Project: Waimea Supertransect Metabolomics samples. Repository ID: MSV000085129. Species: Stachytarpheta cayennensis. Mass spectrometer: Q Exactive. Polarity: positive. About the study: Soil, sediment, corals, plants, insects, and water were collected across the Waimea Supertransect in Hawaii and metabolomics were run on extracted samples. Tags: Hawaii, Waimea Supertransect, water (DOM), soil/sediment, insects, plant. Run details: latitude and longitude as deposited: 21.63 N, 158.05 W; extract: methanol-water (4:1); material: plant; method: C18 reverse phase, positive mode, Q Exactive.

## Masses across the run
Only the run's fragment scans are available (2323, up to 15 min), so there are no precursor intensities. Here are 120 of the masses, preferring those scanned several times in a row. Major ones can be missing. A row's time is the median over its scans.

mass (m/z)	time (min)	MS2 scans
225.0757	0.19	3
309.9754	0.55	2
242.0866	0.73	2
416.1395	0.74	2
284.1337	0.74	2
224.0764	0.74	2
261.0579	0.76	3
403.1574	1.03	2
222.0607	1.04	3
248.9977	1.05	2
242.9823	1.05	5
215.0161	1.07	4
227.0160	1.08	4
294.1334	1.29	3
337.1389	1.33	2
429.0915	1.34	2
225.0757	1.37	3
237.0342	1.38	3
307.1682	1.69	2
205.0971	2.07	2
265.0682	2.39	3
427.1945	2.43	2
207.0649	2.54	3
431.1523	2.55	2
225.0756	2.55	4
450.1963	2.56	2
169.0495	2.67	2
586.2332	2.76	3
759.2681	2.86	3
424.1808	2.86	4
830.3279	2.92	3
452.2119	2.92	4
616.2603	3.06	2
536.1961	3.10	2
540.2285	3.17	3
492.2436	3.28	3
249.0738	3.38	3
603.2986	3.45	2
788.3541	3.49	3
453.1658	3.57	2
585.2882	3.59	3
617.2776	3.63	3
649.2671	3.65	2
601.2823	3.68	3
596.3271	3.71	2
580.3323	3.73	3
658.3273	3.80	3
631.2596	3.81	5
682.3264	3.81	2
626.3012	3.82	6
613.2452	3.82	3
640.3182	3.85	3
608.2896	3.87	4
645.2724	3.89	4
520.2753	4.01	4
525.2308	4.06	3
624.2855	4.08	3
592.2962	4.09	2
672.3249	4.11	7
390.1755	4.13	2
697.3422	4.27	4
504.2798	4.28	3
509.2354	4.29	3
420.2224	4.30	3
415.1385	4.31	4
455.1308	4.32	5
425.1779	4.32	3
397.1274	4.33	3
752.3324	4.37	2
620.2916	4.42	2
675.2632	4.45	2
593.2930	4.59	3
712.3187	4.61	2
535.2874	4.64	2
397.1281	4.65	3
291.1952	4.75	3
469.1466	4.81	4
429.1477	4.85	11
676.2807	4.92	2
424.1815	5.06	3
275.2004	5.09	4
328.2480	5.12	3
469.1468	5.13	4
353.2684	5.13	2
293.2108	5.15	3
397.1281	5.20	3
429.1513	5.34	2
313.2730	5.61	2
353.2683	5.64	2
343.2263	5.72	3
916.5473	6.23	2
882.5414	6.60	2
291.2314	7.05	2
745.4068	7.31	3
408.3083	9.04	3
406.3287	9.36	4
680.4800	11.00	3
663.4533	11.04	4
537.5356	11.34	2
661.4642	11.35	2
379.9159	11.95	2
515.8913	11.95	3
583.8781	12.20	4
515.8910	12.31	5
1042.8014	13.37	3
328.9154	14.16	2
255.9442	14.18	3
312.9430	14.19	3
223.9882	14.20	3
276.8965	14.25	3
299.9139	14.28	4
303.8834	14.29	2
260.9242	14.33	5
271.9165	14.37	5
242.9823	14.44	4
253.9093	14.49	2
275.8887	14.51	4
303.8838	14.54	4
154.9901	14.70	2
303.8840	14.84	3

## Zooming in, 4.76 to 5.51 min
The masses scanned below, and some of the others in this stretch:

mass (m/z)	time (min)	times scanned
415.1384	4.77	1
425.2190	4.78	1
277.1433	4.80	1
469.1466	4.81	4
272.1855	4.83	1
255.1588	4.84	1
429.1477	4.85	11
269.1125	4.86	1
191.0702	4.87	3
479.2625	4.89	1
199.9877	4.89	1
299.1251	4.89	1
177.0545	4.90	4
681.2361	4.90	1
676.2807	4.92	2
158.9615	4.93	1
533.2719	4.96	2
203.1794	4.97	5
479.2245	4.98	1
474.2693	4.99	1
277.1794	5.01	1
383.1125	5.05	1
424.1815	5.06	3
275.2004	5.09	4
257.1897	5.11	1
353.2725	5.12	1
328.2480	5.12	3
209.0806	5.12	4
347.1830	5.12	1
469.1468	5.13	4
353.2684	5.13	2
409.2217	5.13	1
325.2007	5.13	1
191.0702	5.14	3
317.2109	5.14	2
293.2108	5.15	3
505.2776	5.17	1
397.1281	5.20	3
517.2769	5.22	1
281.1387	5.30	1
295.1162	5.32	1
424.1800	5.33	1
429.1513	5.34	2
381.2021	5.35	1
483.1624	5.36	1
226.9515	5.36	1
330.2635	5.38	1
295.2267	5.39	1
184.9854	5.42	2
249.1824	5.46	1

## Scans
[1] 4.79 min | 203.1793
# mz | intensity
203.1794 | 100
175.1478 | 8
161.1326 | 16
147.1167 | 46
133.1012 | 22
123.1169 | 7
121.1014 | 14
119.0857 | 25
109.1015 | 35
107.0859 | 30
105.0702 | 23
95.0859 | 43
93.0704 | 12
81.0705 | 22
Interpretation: Ion formula C15H23+; adduct and structure open. Confidence 1.00.
Peak assignments:
203.1794 = C15H23+ (precursor)
175.1478 = C13H19+ (C2H4 lost)
161.1326 = C12H17+ (C3H6 lost)
147.1167 = C11H15+ (C4H8 lost)
133.1012 = C10H13+ (C5H10 lost)
123.1169 = C9H15+ (C6H8 lost)
121.1014 = C9H13+ (C6H10 lost)
119.0857 = C9H11+ (C6H12 lost)
109.1015 = C8H13+ (C7H10 lost)
107.0859 = C8H11+ (C7H12 lost)
105.0702 = C8H9+ (C7H14 lost)
95.0859 = C7H11+
93.0704 = C7H9+
81.0705 = C6H9+

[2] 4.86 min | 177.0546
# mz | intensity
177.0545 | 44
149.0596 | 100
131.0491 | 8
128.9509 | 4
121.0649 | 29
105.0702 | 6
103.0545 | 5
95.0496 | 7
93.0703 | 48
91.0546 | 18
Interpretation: Ion formula C10H9O3+; adduct and structure open. Confidence 1.00. Likely class: Benzofurans.
Peak assignments:
177.0545 = C10H9O3+ (precursor)
149.0596 = C9H9O2+ (CO lost)
131.0491 = C9H7O+ (CH2O2 lost)
121.0649 = C8H9O+ (C2O2 lost)
105.0702 = C8H9+ (C2O3 lost)
103.0545 = C8H7+ (C2H2O3 lost)
95.0496 = C6H7O+ (C4H2O2 lost)
93.0703 = C7H9+ (C3O3 lost)
91.0546 = C7H7+ (C3H2O3 lost)

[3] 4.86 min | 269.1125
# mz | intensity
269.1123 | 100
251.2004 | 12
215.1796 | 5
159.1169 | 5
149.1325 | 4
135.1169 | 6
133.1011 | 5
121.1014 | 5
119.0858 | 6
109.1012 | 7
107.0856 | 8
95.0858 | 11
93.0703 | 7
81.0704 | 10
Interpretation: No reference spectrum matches. Formula: undetermined. Small ions: 109.1012 C8H13+, 107.0856 C8H11+, 95.0858 C7H11+, 93.0703 C7H9+, 81.0704 C6H9+.

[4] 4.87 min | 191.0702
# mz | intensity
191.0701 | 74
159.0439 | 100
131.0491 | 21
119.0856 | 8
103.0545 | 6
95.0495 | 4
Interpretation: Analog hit: Sinapyl alcohol | COc1cc(C=CCO)cc(OC)c1O | [M+H-H2O]+ | delta -2.0157 | -H2. (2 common, 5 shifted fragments) That gives C11H11O3+. The link is tentative.
Peak assignments:
191.0701 = C11H11O3+ (precursor)
159.0439 = C10H7O2+ (CH4O lost)
131.0491 = C9H7O+ (C2H4O2 lost)
119.0856 = C9H11+ (C2O3 lost)
103.0545 = C8H7+ (C3H4O3 lost)
95.0495 = C6H7O+ (C5H4O2 lost)

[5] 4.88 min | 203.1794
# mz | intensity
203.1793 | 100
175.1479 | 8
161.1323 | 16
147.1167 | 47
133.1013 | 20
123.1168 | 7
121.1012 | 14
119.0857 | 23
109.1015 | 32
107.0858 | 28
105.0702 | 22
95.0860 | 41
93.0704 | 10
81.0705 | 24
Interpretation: Ion formula C15H23+; adduct and structure open. Confidence 1.00.
Peak assignments:
203.1793 = C15H23+ (precursor)
175.1479 = C13H19+ (C2H4 lost)
161.1323 = C12H17+ (C3H6 lost)
147.1167 = C11H15+ (C4H8 lost)
133.1013 = C10H13+ (C5H10 lost)
123.1168 = C9H15+ (C6H8 lost)
121.1012 = C9H13+ (C6H10 lost)
119.0857 = C9H11+ (C6H12 lost)
109.1015 = C8H13+ (C7H10 lost)
107.0858 = C8H11+ (C7H12 lost)
105.0702 = C8H9+ (C7H14 lost)
95.0860 = C7H11+
93.0704 = C7H9+
81.0705 = C6H9+

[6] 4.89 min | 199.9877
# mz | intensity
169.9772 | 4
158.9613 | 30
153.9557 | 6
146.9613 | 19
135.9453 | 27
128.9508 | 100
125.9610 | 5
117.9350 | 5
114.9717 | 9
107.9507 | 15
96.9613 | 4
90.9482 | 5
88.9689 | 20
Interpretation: Reads as inorganic or metal-containing ion. Confidence 0.80.

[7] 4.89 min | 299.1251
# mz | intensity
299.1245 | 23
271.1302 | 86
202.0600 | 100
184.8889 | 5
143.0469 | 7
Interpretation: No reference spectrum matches. Candidate ion formulas, none certain: C11H24O7P+ 0.27; C16H20NaO4+ 0.19. Precursor loses CO to 271.1302.

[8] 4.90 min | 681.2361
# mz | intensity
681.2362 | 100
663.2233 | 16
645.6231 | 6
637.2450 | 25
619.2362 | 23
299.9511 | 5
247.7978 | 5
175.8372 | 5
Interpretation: Ion formula probably C30H42NaO16+. A better scan would help confirm this.

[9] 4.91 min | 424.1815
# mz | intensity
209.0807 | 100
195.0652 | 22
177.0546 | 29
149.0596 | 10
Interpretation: C17H30NO11+; most likely C17H26O11 as [M+NH4]+. No structure assigned. Confidence 0.99. Likely class: Prenol lipids.
Structure candidates for C17H26O11 [M+NH4]+, most likely first:
Ipolamiide, COC(=O)C1=COC(OC2OC(CO)C(O)C(O)C2O)C2C(C)(O)CCC12O (0.29)
5,9-epi-penstemoside, COC(=O)C1=COC(OC2OC(CO)C(O)C(O)C2O)C2C(C)CC(O)C12O (0.06)
Shanzhiside methyl ester, COC(=O)C1=COC(OC2OC(CO)C(O)C(O)C2O)C2C1C(O)CC2(C)O (0.06)
something else (0.59)
Peak assignments:
209.0807 = C11H13O4+
195.0652 = C10H11O4+
177.0546 = C10H9O3+
149.0596 = C9H9O2+

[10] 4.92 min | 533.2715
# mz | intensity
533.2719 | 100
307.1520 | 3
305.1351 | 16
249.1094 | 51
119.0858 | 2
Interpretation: C27H42NaO9+; most likely C27H42O9 as [M+Na]+. No structure assigned. Confidence 0.88.
Peak assignments:
533.2719 = C27H42NaO9+ (precursor)
307.1520 = C15H24NaO5+
249.1094 = C12H18NaO4+
119.0858 = C9H11+

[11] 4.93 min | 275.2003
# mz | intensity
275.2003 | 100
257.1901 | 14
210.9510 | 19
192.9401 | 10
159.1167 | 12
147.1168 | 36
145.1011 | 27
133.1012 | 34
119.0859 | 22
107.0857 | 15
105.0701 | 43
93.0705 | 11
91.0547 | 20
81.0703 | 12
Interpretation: Ion formula C18H27O2+; adduct and structure open. Confidence 1.00. Likely class: Fatty Acyls.
Peak assignments:
275.2003 = C18H27O2+ (precursor)
257.1901 = C18H25O+ (H2O lost)
159.1167 = C12H15+
147.1168 = C11H15+
145.1011 = C11H13+
133.1012 = C10H13+
119.0859 = C9H11+
107.0857 = C8H11+
105.0701 = C8H9+
93.0705 = C7H9+
91.0547 = C7H7+
81.0703 = C6H9+

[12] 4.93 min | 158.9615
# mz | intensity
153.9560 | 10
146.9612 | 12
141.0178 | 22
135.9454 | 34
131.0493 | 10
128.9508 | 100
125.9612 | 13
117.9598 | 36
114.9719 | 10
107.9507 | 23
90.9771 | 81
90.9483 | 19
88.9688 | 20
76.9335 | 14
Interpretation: Reads as salt cluster ion. Confidence 0.80.

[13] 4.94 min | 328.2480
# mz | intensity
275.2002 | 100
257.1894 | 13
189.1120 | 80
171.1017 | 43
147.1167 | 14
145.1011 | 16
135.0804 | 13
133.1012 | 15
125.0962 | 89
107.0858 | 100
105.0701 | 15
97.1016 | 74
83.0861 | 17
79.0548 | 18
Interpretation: Ion formula C18H34NO4+; adduct and structure open. Confidence 1.00.
Peak assignments:
275.2002 = C18H27O2+ (2 H2O + NH3 lost)
257.1894 = C18H25O+
189.1120 = C9H17O4+
171.1017 = C9H15O3+
147.1167 = C11H15+
145.1011 = C11H13+
135.0804 = C9H11O+
133.1012 = C10H13+
125.0962 = C8H13O+
107.0858 = C8H11+
105.0701 = C8H9+
97.1016 = C7H13+
83.0861 = C6H11+
79.0548 = C6H7+

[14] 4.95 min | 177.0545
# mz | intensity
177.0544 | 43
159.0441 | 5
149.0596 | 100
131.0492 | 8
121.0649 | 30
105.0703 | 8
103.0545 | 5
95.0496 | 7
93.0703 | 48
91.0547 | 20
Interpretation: Ion formula C10H9O3+; adduct and structure open. Confidence 1.00. Likely class: Benzofurans.
Peak assignments:
177.0544 = C10H9O3+ (precursor)
159.0441 = C10H7O2+ (H2O lost)
149.0596 = C9H9O2+ (CO lost)
131.0492 = C9H7O+ (CH2O2 lost)
121.0649 = C8H9O+ (C2O2 lost)
105.0703 = C8H9+ (C2O3 lost)
103.0545 = C8H7+ (C2H2O3 lost)
95.0496 = C6H7O+ (C4H2O2 lost)
93.0703 = C7H9+ (C3O3 lost)
91.0547 = C7H7+ (C3H2O3 lost)

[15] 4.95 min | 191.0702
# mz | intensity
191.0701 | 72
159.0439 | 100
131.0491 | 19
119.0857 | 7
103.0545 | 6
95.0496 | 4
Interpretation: Level 3: related to the [M+H-H2O]+ ion of Sinapyl alcohol, COc1cc(C=CCO)cc(OC)c1O, with -H2 (-2.0157 Da). (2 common, 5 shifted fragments) Ion formula C11H11O3+. The scaffold is a hypothesis.
Peak assignments:
191.0701 = C11H11O3+ (precursor)
159.0439 = C10H7O2+ (CH4O lost)
131.0491 = C9H7O+ (C2H4O2 lost)
119.0857 = C9H11+ (C2O3 lost)
103.0545 = C8H7+ (C3H4O3 lost)
95.0496 = C6H7O+ (C5H4O2 lost)

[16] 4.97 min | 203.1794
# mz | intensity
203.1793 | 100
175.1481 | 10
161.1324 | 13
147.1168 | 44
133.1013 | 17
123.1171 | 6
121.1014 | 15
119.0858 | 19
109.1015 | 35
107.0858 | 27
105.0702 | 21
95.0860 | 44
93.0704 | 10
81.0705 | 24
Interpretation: Ion formula C15H23+; adduct and structure open. Confidence 1.00.
Peak assignments:
203.1793 = C15H23+ (precursor)
175.1481 = C13H19+ (C2H4 lost)
161.1324 = C12H17+ (C3H6 lost)
147.1168 = C11H15+ (C4H8 lost)
133.1013 = C10H13+ (C5H10 lost)
123.1171 = C9H15+ (C6H8 lost)
121.1014 = C9H13+ (C6H10 lost)
119.0858 = C9H11+ (C6H12 lost)
109.1015 = C8H13+ (C7H10 lost)
107.0858 = C8H11+ (C7H12 lost)
105.0702 = C8H9+ (C7H14 lost)
95.0860 = C7H11+
93.0704 = C7H9+
81.0705 = C6H9+

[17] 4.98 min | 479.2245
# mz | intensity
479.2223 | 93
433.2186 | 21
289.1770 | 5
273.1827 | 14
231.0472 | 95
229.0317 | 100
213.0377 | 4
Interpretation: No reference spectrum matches. Formula: undetermined. Precursor loses CH2O2 to 433.2186.

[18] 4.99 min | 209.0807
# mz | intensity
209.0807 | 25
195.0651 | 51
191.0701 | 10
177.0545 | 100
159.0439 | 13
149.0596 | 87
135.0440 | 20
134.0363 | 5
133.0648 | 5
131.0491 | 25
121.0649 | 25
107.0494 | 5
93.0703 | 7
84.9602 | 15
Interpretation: Ion formula C11H13O4+; adduct and structure open. Confidence 1.00.
Peak assignments:
209.0807 = C11H13O4+ (precursor)
195.0651 = C10H11O4+ (CH2 lost)
191.0701 = C11H11O3+ (H2O lost)
177.0545 = C10H9O3+ (CH4O lost)
159.0439 = C10H7O2+
149.0596 = C9H9O2+ (C2H4O2 lost)
135.0440 = C8H7O2+ (C3H6O2 lost)
133.0648 = C9H9O+ (C2H4O3 lost)
131.0491 = C9H7O+ (C2H6O3 lost)
121.0649 = C8H9O+ (C3H4O3 lost)
107.0494 = C7H7O+
93.0703 = C7H9+

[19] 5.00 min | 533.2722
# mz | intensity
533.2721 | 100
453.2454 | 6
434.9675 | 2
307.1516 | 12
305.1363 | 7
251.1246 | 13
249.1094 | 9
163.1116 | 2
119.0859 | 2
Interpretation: C27H42NaO9+; most likely C27H42O9 as [M+Na]+. No structure assigned. Confidence 0.90.
Peak assignments:
533.2721 = C27H42NaO9+ (precursor)
453.2454 = C22H38NaO8+ (C5H4O lost)
307.1516 = C15H24NaO5+
305.1363 = C15H22NaO5+
251.1246 = C12H20NaO4+
249.1094 = C12H18NaO4+
163.1116 = C11H15O+
119.0859 = C9H11+

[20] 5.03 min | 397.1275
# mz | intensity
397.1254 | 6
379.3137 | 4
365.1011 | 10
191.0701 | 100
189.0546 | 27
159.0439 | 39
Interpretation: Ion formula C22H21O7+; adduct and structure open. Confidence 0.99.
Peak assignments:
397.1254 = C22H21O7+ (precursor)
191.0701 = C11H11O3+
189.0546 = C11H9O3+
159.0439 = C10H7O2+

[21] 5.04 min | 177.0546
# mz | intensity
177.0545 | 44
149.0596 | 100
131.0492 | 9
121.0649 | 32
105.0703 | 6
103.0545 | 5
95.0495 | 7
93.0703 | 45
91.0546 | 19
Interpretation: Ion formula C10H9O3+; adduct and structure open. Confidence 1.00. Likely class: Benzofurans.
Peak assignments:
177.0545 = C10H9O3+ (precursor)
149.0596 = C9H9O2+ (CO lost)
131.0492 = C9H7O+ (CH2O2 lost)
121.0649 = C8H9O+ (C2O2 lost)
105.0703 = C8H9+ (C2O3 lost)
103.0545 = C8H7+ (C2H2O3 lost)
95.0495 = C6H7O+ (C4H2O2 lost)
93.0703 = C7H9+ (C3O3 lost)
91.0546 = C7H7+ (C3H2O3 lost)

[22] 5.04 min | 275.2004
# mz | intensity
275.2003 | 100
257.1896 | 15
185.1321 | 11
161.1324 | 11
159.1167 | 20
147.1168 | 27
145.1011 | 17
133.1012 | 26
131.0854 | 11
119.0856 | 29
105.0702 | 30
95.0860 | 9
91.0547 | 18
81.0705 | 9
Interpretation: Ion formula C18H27O2+; adduct and structure open. Confidence 1.00. Likely class: Fatty Acyls.
Peak assignments:
275.2003 = C18H27O2+ (precursor)
257.1896 = C18H25O+ (H2O lost)
185.1321 = C14H17+ (C4H10O2 lost)
161.1324 = C12H17+
159.1167 = C12H15+
147.1168 = C11H15+
145.1011 = C11H13+
133.1012 = C10H13+
131.0854 = C10H11+
119.0856 = C9H11+
105.0702 = C8H9+
95.0860 = C7H11+
91.0547 = C7H7+
81.0705 = C6H9+

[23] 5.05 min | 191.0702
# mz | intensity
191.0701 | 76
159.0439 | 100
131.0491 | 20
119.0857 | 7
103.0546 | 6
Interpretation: Level 3: related to the [M+H-H2O]+ ion of Sinapyl alcohol, COc1cc(C=CCO)cc(OC)c1O, with -H2 (-2.0157 Da). 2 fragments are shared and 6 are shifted. That gives C11H11O3+. The formula is firmer than the structure.
Peak assignments:
191.0701 = C11H11O3+ (precursor)
159.0439 = C10H7O2+ (CH4O lost)
131.0491 = C9H7O+ (C2H4O2 lost)
119.0857 = C9H11+ (C2O3 lost)
103.0546 = C8H7+ (C3H4O3 lost)

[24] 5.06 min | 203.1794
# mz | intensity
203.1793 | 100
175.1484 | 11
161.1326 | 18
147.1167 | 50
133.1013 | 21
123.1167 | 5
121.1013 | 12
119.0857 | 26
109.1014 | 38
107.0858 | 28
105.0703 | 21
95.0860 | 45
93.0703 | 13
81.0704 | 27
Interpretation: Ion formula C15H23+; adduct and structure open. Confidence 1.00.
Peak assignments:
203.1793 = C15H23+ (precursor)
175.1484 = C13H19+ (C2H4 lost)
161.1326 = C12H17+ (C3H6 lost)
147.1167 = C11H15+ (C4H8 lost)
133.1013 = C10H13+ (C5H10 lost)
123.1167 = C9H15+ (C6H8 lost)
121.1013 = C9H13+ (C6H10 lost)
119.0857 = C9H11+ (C6H12 lost)
109.1014 = C8H13+ (C7H10 lost)
107.0858 = C8H11+ (C7H12 lost)
105.0703 = C8H9+ (C7H14 lost)
95.0860 = C7H11+
93.0703 = C7H9+
81.0704 = C6H9+

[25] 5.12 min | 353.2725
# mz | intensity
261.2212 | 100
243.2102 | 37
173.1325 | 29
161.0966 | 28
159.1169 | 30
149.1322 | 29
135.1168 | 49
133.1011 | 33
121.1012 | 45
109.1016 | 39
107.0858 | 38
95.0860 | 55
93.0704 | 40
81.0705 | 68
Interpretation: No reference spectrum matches. Formula: undetermined. Small ions: 149.1322 C11H17+, 135.1168 C10H15+, 133.1011 C10H13+, 121.1012 C9H13+, 109.1016 C8H13+, 107.0858 C8H11+, 95.0860 C7H11+, 93.0704 C7H9+.

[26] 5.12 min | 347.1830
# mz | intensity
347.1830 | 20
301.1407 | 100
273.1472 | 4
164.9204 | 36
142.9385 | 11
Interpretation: Ion formula probably C18H28NaO5+. Confidence 0.62.
Structure candidates for C18H28O5 [M+Na]+, most likely first:
3-ethylperoxy-2-hydroxy-4,5,6-tripropylbenzoic acid, CCCc1c(CCC)c(OOCC)c(O)c(C(=O)O)c1CCC (0.08)
ethyl 2,4-dihydroxy-6-(8'-hydroxynonyl)benzoate, CCOC(=O)c1c(O)cc(O)cc1CCCCCCCC(C)O (0.05)
something else (0.87)
Peak assignments:
347.1830 = C18H28NaO5+ (precursor)
301.1407 = C16H22NaO4+ (C2H6O lost)
273.1472 = C15H22NaO3+ (C3H6O2 lost)

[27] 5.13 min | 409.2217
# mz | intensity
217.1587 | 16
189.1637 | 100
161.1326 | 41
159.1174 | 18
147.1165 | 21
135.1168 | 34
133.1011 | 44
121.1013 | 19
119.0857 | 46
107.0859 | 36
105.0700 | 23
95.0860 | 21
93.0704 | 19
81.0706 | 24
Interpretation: C22H33O7+; most likely C22H32O7 as [M+H]+. No structure assigned. Confidence 0.76. Likely class: Prenol lipids.
Peak assignments:
217.1587 = C15H21O+
189.1637 = C14H21+
161.1326 = C12H17+
159.1174 = C12H15+
147.1165 = C11H15+
135.1168 = C10H15+
133.1011 = C10H13+
121.1013 = C9H13+
119.0857 = C9H11+
107.0859 = C8H11+
105.0700 = C8H9+
95.0860 = C7H11+
93.0704 = C7H9+
81.0706 = C6H9+

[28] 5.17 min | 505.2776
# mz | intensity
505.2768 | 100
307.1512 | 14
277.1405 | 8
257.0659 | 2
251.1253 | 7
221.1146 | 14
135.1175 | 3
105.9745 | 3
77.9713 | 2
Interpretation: C26H42NaO8+; most likely C26H42O8 as [M+Na]+. No structure assigned. Confidence 0.85.
Peak assignments:
505.2768 = C26H42NaO8+ (precursor)
307.1512 = C15H24NaO5+
277.1405 = C14H22NaO4+
257.0659 = C11H13O7+
251.1253 = C12H20NaO4+
221.1146 = C11H18NaO3+
135.1175 = C10H15+

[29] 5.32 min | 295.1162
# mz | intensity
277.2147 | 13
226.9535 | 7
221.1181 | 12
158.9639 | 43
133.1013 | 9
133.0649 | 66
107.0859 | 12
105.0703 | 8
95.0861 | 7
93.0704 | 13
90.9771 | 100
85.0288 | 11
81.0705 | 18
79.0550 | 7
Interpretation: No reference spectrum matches. Formula: undetermined. Precursor loses C6H10O5 to 133.0649. Small ions: 133.1013 C10H13+, 107.0859 C8H11+, 105.0703 C8H9+, 93.0704 C7H9+, 85.0288 C4H5O2+.

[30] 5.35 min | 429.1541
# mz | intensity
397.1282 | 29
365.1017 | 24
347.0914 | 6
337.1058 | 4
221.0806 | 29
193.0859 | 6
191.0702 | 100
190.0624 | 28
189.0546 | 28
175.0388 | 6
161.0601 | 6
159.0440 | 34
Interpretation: C23H25O8+; most likely C23H24O8 as [M+H]+. No structure assigned. Confidence 0.88.
Structure candidates for C23H24O8 [M+H]+, most likely first:
COC(=O)C=Cc1ccc(OCOc2ccc(C=CC(=O)OC)cc2OC)c(OC)c1 (0.18)
COC(=O)C=Cc1cc(OC)c2c(c1)C(C(=O)OC)C(c1ccc(OC)c(OC)c1)O2 (0.07)
something else (0.75)
Peak assignments:
397.1282 = C22H21O7+ (CH4O lost)
365.1017 = C21H17O6+
347.0914 = C21H15O5+
221.0806 = C12H13O4+
193.0859 = C11H13O3+
191.0702 = C11H11O3+
190.0624 = C11H10O3+•
189.0546 = C11H9O3+
175.0388 = C10H7O3+
161.0601 = C10H9O2+
159.0440 = C10H7O2+

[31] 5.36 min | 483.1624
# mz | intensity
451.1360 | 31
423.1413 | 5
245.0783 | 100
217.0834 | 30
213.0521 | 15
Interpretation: Ion formula probably C24H28NaO9+. Confidence 0.62.
Structure candidates for C24H28O9 [M+Na]+, most likely first:
COC(=O)C=CC1=CC2C(=O)C(OC)(OC)C1C(C(=O)OC)C2c1ccc(OC)c(OC)c1 (0.36)
something else (0.64)
Peak assignments:
451.1360 = C23H24NaO8+ (CH4O lost)
423.1413 = C22H24NaO7+ (C2H4O2 lost)
245.0783 = C12H14NaO4+
217.0834 = C11H14NaO3+
213.0521 = C11H10NaO3+

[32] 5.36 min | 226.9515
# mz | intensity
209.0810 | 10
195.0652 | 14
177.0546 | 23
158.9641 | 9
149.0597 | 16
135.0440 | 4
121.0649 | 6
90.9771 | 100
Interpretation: Reads as salt cluster ion. A better scan would help confirm this. Confidence 0.92.

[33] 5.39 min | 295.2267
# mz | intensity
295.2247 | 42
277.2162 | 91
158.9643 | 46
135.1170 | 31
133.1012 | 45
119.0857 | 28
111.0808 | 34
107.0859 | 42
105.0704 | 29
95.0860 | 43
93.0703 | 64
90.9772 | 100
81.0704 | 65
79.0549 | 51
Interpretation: Ion formula C18H31O3+; adduct and structure open. Confidence 1.00.
Peak assignments:
295.2247 = C18H31O3+ (precursor)
277.2162 = C18H29O2+ (H2O lost)
135.1170 = C10H15+
133.1012 = C10H13+
119.0857 = C9H11+
111.0808 = C7H11O+
107.0859 = C8H11+
105.0704 = C8H9+
95.0860 = C7H11+
93.0703 = C7H9+
81.0704 = C6H9+
79.0549 = C6H7+

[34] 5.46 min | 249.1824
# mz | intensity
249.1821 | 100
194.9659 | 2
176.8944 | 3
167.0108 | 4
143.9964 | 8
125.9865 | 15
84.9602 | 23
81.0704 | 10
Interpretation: Ion formula C14H26NaO2+; adduct and structure open. This ion alone may not settle the call.

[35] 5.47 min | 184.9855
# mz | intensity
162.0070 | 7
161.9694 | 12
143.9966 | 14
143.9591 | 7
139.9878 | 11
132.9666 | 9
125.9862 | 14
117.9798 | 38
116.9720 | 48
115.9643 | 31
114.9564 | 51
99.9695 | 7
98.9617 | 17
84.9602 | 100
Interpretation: Reads as inorganic or metal-containing ion. Confidence 0.80.

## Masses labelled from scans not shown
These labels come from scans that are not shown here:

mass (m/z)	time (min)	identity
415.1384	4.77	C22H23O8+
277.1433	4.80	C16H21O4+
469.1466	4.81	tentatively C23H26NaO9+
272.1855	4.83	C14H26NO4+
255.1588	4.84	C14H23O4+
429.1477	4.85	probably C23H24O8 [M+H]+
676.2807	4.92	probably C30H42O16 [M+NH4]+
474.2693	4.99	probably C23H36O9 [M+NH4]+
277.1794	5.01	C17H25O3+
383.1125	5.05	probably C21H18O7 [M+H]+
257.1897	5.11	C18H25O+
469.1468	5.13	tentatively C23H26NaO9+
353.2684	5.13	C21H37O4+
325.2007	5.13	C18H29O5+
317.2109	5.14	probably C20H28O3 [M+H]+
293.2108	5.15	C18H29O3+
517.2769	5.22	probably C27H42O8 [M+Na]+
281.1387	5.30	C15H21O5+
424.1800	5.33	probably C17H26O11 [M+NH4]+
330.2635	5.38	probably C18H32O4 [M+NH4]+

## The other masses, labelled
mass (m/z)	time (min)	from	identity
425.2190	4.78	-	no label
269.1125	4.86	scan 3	no label
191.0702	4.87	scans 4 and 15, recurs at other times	C11H11O3+ (perhaps background, or a peak's tail)
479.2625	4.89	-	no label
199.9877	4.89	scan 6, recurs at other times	probably an inorganic or metal-containing ion (perhaps background, or a peak's tail)
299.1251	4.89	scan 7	no label
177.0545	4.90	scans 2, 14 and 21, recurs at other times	C10H9O3+ (perhaps background, or a peak's tail)
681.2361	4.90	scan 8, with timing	probably [M+Na]+ of the molecule that gives 676.2807 (C30H42O16)
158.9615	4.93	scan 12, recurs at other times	probably a salt cluster ion (perhaps background, or a peak's tail)
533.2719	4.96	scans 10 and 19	probably C27H42O9 [M+Na]+
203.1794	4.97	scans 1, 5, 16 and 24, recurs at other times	C15H23+ (perhaps background, or a peak's tail)
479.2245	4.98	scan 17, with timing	probably [M+Na]+ of the molecule that gives 474.2693 (C23H36O9)
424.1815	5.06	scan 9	probably C17H26O11 [M+NH4]+
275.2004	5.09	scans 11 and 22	C18H27O2+
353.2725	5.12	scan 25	no label
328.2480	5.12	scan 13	C18H34NO4+
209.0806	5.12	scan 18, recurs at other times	C11H13O4+ (perhaps background, or a peak's tail)
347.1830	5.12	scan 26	tentatively C18H28NaO5+
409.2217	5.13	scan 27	probably C22H32O7 [M+H]+
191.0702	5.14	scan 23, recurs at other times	C11H11O3+ (perhaps background, or a peak's tail)
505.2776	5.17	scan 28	probably C26H42O8 [M+Na]+
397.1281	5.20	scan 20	C22H21O7+
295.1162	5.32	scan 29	no label
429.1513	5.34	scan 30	probably C23H24O8 [M+H]+
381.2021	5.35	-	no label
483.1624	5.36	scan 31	tentatively C24H28NaO9+
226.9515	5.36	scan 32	probably a salt cluster ion
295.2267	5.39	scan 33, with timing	probably [M+H-H2O]+ of the molecule that gives 330.2635 (C18H32O4)
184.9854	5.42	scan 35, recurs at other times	probably an inorganic or metal-containing ion (perhaps background, or a peak's tail)
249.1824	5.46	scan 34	probably C14H26NaO2+

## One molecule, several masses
- At 4.92 min, 2 masses probably come from one molecule, C30H42O16: 676.2807 [M+NH4]+ and 681.2361 [M+Na]+.
- At 4.99 min, 2 masses probably come from one molecule, C23H36O9: 474.2693 [M+NH4]+ and 479.2245 [M+Na]+.
- At 5.38 min, 2 masses probably come from one molecule, C18H32O4: 330.2635 [M+NH4]+ and 295.2267 [M+H-H2O]+.